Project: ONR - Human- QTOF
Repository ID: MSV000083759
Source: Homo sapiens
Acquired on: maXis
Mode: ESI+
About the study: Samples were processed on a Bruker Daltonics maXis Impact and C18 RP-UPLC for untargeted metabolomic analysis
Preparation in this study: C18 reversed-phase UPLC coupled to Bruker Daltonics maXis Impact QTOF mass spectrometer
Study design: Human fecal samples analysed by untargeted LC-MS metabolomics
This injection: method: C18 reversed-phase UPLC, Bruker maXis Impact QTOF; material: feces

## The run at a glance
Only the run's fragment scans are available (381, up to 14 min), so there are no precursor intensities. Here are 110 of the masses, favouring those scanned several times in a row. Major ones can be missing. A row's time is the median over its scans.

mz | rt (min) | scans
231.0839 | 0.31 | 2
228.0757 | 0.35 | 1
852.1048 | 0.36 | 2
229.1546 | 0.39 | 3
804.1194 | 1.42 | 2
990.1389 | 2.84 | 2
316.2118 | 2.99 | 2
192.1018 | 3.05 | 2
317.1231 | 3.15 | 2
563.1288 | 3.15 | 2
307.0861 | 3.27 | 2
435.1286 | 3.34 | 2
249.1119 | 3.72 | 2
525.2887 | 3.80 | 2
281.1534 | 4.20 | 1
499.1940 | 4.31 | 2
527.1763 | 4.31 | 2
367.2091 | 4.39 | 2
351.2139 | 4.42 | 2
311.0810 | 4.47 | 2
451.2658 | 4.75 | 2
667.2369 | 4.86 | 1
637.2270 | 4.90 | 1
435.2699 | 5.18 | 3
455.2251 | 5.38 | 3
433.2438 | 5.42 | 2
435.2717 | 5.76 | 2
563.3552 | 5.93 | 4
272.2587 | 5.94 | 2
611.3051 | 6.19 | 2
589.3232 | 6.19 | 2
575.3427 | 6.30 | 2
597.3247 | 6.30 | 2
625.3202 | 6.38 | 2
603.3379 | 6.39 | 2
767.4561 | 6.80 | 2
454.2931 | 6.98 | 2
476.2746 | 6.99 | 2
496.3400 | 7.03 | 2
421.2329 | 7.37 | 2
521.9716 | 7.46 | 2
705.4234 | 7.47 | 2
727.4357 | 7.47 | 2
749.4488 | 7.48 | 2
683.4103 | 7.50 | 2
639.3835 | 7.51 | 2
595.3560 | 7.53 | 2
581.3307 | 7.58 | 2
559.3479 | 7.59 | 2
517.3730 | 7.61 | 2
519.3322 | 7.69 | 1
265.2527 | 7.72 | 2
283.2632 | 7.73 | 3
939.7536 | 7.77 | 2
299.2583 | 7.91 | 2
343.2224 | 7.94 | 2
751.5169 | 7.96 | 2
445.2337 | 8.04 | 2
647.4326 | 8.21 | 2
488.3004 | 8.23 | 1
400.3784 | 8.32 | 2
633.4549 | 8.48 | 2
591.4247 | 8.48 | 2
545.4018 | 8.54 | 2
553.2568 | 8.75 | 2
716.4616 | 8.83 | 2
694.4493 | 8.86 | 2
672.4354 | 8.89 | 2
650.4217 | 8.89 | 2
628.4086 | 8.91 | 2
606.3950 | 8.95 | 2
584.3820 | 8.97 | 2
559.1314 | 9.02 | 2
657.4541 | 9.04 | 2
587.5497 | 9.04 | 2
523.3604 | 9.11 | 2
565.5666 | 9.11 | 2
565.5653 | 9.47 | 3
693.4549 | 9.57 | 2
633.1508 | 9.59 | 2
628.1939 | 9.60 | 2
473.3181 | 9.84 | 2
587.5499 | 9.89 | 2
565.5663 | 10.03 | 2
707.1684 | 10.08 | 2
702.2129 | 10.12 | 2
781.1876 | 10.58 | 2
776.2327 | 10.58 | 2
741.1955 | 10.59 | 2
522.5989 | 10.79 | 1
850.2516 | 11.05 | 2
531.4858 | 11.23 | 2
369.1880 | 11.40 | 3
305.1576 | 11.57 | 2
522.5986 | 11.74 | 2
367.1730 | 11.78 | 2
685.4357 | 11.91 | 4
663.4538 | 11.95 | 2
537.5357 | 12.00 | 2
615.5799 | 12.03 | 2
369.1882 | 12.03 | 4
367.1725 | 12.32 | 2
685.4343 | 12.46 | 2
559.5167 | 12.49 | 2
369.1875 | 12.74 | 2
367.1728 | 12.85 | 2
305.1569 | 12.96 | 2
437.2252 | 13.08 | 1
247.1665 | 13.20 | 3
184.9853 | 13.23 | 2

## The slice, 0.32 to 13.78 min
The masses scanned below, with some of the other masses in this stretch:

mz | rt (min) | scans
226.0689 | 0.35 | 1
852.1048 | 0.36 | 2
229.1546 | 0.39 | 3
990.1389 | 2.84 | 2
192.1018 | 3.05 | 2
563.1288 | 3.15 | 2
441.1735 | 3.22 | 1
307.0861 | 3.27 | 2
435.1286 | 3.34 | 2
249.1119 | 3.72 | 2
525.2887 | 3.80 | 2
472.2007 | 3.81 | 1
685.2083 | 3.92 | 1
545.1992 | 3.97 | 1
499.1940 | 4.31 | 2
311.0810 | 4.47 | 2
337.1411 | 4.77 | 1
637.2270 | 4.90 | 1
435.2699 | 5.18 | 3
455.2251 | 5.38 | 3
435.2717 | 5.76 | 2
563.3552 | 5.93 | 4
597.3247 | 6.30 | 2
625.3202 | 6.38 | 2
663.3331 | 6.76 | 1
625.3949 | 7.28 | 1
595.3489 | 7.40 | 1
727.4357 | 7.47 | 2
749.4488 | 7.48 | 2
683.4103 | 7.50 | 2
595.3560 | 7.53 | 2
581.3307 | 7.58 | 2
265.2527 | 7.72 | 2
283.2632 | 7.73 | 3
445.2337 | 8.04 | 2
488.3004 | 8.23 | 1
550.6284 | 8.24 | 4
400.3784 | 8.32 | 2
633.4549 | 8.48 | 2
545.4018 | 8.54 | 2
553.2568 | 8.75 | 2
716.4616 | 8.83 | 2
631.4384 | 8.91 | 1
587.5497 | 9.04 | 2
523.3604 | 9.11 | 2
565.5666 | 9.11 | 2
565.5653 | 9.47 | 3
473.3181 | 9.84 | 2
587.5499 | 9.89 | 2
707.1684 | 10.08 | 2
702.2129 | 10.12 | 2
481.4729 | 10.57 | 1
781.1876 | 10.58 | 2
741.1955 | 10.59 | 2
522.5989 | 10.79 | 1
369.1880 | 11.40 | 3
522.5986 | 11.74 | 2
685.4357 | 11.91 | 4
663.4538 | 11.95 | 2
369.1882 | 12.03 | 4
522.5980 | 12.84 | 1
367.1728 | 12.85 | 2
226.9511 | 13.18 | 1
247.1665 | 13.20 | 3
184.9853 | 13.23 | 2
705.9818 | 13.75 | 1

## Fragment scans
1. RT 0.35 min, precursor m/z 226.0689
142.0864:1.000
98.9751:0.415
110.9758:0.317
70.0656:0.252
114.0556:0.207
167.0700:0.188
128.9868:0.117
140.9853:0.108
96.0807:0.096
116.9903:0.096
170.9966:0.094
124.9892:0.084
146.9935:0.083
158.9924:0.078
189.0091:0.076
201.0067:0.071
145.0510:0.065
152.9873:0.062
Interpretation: Small ions: 114.0556 C5H8NO2+, 96.0807 C6H10N+, 70.0656 C4H8N+. Possible markers: 70.0656 (proline immonium). No confident formula. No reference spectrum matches.

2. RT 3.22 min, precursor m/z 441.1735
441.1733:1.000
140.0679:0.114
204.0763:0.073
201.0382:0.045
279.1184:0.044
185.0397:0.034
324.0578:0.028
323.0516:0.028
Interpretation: Composition C19H30NaO10+; not identified further.
Annotated peaks: m/z 204.0763 C10H13NaO3+• | m/z 279.1184 C13H20NaO5+ loss of C6H10O5 | m/z 441.1733 precursor

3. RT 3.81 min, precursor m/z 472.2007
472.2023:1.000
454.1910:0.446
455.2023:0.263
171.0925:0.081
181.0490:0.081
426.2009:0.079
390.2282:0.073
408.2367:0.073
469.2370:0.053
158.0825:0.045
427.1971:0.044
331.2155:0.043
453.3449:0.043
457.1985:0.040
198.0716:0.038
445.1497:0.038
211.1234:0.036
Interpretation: Mass differences fit H2O to 454.1910. Formula candidates: C22H36NO6P2+, score 0.32. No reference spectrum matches.

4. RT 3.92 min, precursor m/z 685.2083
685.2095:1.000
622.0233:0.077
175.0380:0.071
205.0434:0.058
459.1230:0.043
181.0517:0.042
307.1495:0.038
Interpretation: Best ion formula, uncertain: C32H38NaO15+. This scan alone may not settle the call.

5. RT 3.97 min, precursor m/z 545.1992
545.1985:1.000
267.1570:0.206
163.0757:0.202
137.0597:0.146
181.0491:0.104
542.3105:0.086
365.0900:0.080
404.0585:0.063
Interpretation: Best ion formula, uncertain: C26H34NaO11+.
Annotated peaks: m/z 137.0597 C8H9O2+ | m/z 163.0757 C10H11O2+ | m/z 181.0491 C9H9O4+ | m/z 267.1570 C13H24NaO4+ | m/z 545.1985 precursor

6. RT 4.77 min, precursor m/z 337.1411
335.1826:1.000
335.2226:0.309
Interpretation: Composition C19H22NaO4+; not identified further. Another ion of the same compound would help confirm this.

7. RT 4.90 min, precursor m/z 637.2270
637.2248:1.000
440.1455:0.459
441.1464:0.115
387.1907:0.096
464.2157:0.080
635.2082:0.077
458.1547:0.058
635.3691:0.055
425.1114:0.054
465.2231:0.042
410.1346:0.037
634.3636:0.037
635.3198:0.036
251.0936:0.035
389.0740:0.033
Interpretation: Best ion formula, uncertain: C32H38NaO12+. This scan alone may not settle the call.
Annotated peaks: m/z 387.1907 C24H28NaO3+ | m/z 389.0740 C15H17O12+ | m/z 425.1114 C19H21O11+ | m/z 464.2157 C26H33NaO6+• | m/z 465.2231 C26H34NaO6+ loss of C6H4O6 | m/z 637.2248 precursor
Structure candidates for C32H38O12 [M+Na]+, most likely first: buddlenol C, COc1cc(C(O)C(CO)Oc2c(OC)cc(C3OCC4C(c5cc(OC)c(O)c(OC)c5)OCC34)cc2OC)ccc1O 15% | COc1ccc(C(O)C(CO)Oc2c(OC)cc(C3OCC4C(c5cc(OC)c(O)c(OC)c5)OCC34)cc2OC)cc1O 10% | COc1cc(C(O)C(CO)Oc2c(OC)cc(C3OC(c4cc(OC)c(O)c(OC)c4)C4COCC34)cc2OC)ccc1O 7% | COc1cc(C2OCC3C(c4cc(OC)c(OC(CO)C(O)c5cccc(O)c5OC)c(OC)c4)OCC23)cc(OC)c1O 5% | COc1cc(C(O)C(OC)Oc2c(OC)cc(C3OCC4C(c5cc(OC)c(O)c(OC)c5)OCC34)cc2OC)ccc1O 5% | something else 58%

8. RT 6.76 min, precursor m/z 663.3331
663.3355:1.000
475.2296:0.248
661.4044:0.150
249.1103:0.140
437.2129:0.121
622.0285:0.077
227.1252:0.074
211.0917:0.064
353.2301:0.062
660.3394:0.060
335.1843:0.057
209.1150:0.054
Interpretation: Best ion formula, uncertain: C33H52NaO12+.
Annotated peaks: m/z 209.1150 C10H18NaO3+ | m/z 227.1252 C10H20NaO4+ | m/z 437.2129 C21H34NaO8+ | m/z 663.3355 precursor

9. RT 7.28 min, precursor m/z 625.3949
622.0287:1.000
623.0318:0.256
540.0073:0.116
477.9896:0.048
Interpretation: Best ion formula, uncertain: C34H57O10+. The call may need more than this one scan. Much of the strong signal is not assigned to this ion.

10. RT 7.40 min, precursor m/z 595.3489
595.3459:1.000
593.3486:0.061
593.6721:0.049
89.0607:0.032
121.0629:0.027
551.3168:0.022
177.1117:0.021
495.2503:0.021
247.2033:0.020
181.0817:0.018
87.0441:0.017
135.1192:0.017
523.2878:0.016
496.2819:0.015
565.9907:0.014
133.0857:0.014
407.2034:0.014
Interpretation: Small ions: 89.0607 C4H9O2+, 87.0441 C4H7O2+. Possible markers: 89.0607 (polyethylene glycol unit). No confident formula. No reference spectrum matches.

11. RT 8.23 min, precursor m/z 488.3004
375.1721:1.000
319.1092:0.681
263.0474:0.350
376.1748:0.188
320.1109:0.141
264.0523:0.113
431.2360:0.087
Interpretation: Best ion formula, uncertain: C29H44O4P+. The selected precursor is its M+1 isotope peak.

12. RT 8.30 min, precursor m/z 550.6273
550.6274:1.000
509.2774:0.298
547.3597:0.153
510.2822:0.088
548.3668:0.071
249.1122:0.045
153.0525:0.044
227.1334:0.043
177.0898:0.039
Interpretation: Best ion formula, uncertain: C38H80N+. This scan alone may not settle the call.

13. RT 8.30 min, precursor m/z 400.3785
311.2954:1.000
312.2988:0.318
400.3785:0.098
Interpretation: Best ion formula, uncertain: C24H50NO3+.
Annotated peaks: m/z 311.2954 C20H39O2+ loss of C4H11NO | m/z 400.3785 precursor
Structure candidates for C24H50NO3 [M]+, most likely first: 2-hydroxyethyl-dimethyl-(2-octadecanoyloxyethyl)azanium, CCCCCCCCCCCCCCCCCC(=O)OCC[N+](C)(C)CCO 45% | something else 55%

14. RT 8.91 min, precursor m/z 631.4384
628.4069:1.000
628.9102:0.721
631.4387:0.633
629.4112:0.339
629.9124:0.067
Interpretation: Best ion formula, uncertain: C32H64NaO10+. Much of the strong signal is not assigned to this ion.

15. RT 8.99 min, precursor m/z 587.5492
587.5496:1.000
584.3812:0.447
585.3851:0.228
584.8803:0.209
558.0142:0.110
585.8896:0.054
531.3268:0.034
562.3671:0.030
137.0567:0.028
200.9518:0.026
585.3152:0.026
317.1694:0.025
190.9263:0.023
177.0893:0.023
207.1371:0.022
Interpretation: Best ion formula, uncertain: C36H72N2NaO2+. Another ion of the same compound would help confirm this.

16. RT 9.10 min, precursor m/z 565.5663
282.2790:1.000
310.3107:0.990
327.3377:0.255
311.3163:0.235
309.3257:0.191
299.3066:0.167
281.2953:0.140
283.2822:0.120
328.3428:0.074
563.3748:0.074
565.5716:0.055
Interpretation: Likely N-[2-(hexadecanoylamino)ethyl]octadecanamide, CCCCCCCCCCCCCCCCCC(=O)NCCNC(=O)CCCCCCCCCCCCCCC or a close isomer (C36H72N2O2, [M+H]+). Class: Fatty Acyls.
Annotated peaks: m/z 281.2953 C18H37N2+ | m/z 282.2790 C18H36NO+ | m/z 299.3066 C18H39N2O+ | m/z 309.3257 C20H41N2+ | m/z 310.3107 C20H40NO+ | m/z 327.3377 C20H43N2O+ | m/z 565.5716 precursor

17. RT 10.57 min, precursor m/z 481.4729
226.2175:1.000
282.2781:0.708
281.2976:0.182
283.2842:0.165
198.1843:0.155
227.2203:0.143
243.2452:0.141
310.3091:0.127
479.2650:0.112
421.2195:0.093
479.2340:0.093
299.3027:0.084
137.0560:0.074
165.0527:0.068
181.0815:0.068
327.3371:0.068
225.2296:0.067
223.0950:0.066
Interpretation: Formula candidates: C30H61N2O2+, score 0.40. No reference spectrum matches.

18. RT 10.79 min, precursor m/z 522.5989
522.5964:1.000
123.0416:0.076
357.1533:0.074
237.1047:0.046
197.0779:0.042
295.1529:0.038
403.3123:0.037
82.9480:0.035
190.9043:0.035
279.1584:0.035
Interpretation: Best ion formula, uncertain: C36H76N+.

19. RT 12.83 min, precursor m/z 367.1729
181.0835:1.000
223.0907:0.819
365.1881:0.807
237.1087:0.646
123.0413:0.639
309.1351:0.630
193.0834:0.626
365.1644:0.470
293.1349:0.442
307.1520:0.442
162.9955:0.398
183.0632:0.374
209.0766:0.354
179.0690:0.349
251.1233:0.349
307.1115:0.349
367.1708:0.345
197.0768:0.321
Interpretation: Best ion formula, uncertain: C17H28NaO7+. The call may need more than this one scan.
Annotated peaks: m/z 123.0413 C5H8NaO2+ | m/z 181.0835 C8H14NaO3+ loss of C9H14O4 | m/z 183.0632 C7H12NaO4+ loss of C10H16O3 | m/z 193.0834 C9H14NaO3+ loss of C8H14O4 | m/z 237.1087 C11H18NaO4+ loss of C6H10O3 | m/z 293.1349 C14H22NaO5+ loss of C3H6O2 | m/z 307.1520 C15H24NaO5+ loss of C2H4O2

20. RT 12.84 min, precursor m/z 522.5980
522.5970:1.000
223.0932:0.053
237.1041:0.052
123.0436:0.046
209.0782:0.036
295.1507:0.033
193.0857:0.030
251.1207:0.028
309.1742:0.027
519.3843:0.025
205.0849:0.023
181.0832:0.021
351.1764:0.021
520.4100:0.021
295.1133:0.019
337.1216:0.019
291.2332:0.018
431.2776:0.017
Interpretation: Best ion formula, uncertain: C36H76N+.

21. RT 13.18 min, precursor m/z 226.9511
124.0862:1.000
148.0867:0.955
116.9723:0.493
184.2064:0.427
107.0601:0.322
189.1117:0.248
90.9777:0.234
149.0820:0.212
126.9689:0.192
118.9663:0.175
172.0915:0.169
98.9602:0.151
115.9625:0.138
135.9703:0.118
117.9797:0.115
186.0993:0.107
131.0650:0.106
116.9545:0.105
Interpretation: Likely salt cluster ion. This scan alone may not settle the call.

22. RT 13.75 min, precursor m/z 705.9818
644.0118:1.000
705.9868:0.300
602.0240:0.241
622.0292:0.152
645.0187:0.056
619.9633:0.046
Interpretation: No confident formula. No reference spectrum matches.

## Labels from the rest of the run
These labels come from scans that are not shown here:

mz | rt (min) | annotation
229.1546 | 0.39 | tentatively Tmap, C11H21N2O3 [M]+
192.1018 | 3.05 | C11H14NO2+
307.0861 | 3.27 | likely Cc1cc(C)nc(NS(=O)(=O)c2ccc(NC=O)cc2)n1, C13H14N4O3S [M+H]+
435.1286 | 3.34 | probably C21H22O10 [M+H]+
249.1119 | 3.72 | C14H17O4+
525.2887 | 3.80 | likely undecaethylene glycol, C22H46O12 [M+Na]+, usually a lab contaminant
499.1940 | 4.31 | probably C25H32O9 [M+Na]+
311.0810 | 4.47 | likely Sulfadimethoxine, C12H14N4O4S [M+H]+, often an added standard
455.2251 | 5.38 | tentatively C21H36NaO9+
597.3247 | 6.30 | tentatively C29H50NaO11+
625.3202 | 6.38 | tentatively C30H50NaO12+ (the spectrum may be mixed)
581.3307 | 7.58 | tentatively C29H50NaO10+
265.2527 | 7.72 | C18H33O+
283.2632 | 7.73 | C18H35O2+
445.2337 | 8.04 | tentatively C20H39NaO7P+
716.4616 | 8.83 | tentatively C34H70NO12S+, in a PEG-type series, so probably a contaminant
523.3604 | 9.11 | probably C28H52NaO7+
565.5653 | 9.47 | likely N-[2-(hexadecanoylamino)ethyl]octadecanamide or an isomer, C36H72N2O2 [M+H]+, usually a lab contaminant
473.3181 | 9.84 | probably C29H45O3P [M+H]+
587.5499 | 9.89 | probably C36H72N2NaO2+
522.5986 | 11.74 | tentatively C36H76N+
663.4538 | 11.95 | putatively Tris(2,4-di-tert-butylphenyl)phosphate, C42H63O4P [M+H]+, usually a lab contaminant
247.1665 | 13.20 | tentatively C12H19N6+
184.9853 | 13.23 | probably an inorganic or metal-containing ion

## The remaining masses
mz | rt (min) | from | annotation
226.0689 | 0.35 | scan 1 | unknown
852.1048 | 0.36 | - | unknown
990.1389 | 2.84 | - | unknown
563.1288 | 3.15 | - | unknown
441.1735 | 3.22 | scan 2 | C19H30NaO10+
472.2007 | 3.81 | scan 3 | unknown
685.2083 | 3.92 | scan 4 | tentatively C32H38NaO15+
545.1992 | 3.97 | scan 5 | tentatively C26H34NaO11+
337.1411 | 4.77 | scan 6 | probably C19H22NaO4+
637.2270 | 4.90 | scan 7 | tentatively C32H38NaO12+
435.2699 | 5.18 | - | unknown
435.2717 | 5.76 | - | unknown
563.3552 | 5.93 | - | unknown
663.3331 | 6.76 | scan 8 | tentatively C33H52NaO12+
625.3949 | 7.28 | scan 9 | tentatively C34H57O10+ (the spectrum may be mixed)
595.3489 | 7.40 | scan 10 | unknown
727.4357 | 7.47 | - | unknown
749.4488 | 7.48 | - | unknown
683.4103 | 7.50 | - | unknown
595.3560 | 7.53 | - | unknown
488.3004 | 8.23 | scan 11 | perhaps an isotope peak of C29H44O4P+
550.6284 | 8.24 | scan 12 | tentatively C38H80N+
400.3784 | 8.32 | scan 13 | tentatively C24H50NO3+
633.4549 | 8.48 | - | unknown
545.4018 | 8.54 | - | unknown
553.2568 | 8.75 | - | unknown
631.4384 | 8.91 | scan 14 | tentatively C32H64NaO10+ (the spectrum may be mixed)
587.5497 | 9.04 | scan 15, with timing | probably [M+Na]+ of the molecule that gives 565.5666 (likely N-[2-(hexadecanoylamino)ethyl]octadecanamide or an isomer), usually a lab contaminant
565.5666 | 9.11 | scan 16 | likely N-[2-(hexadecanoylamino)ethyl]octadecanamide or an isomer, C36H72N2O2 [M+H]+, usually a lab contaminant
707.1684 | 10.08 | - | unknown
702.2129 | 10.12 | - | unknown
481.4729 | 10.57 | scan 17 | unknown
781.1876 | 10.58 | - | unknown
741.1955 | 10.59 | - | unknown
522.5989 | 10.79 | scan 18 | tentatively C36H76N+
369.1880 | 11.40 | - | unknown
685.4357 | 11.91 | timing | probably [M+Na]+ of the molecule that gives 663.4538 (putatively Tris(2,4-di-tert-butylphenyl)phosphate), usually a lab contaminant
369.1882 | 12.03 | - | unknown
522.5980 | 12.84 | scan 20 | tentatively C36H76N+
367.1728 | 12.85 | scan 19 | tentatively C17H28NaO7+
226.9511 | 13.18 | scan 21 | probably a salt cluster ion
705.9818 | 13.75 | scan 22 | unknown

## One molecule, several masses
- At 9.11 min, 2 masses probably come from one molecule, likely N-[2-(hexadecanoylamino)ethyl]octadecanamide or an isomer (C36H72N2O2), usually a lab contaminant: 565.5666 [M+H]+ and 587.5497 [M+Na]+.
- At 11.95 min, 2 masses probably come from one molecule, putatively Tris(2,4-di-tert-butylphenyl)phosphate (C42H63O4P), usually a lab contaminant: 663.4538 [M+H]+ and 685.4357 [M+Na]+.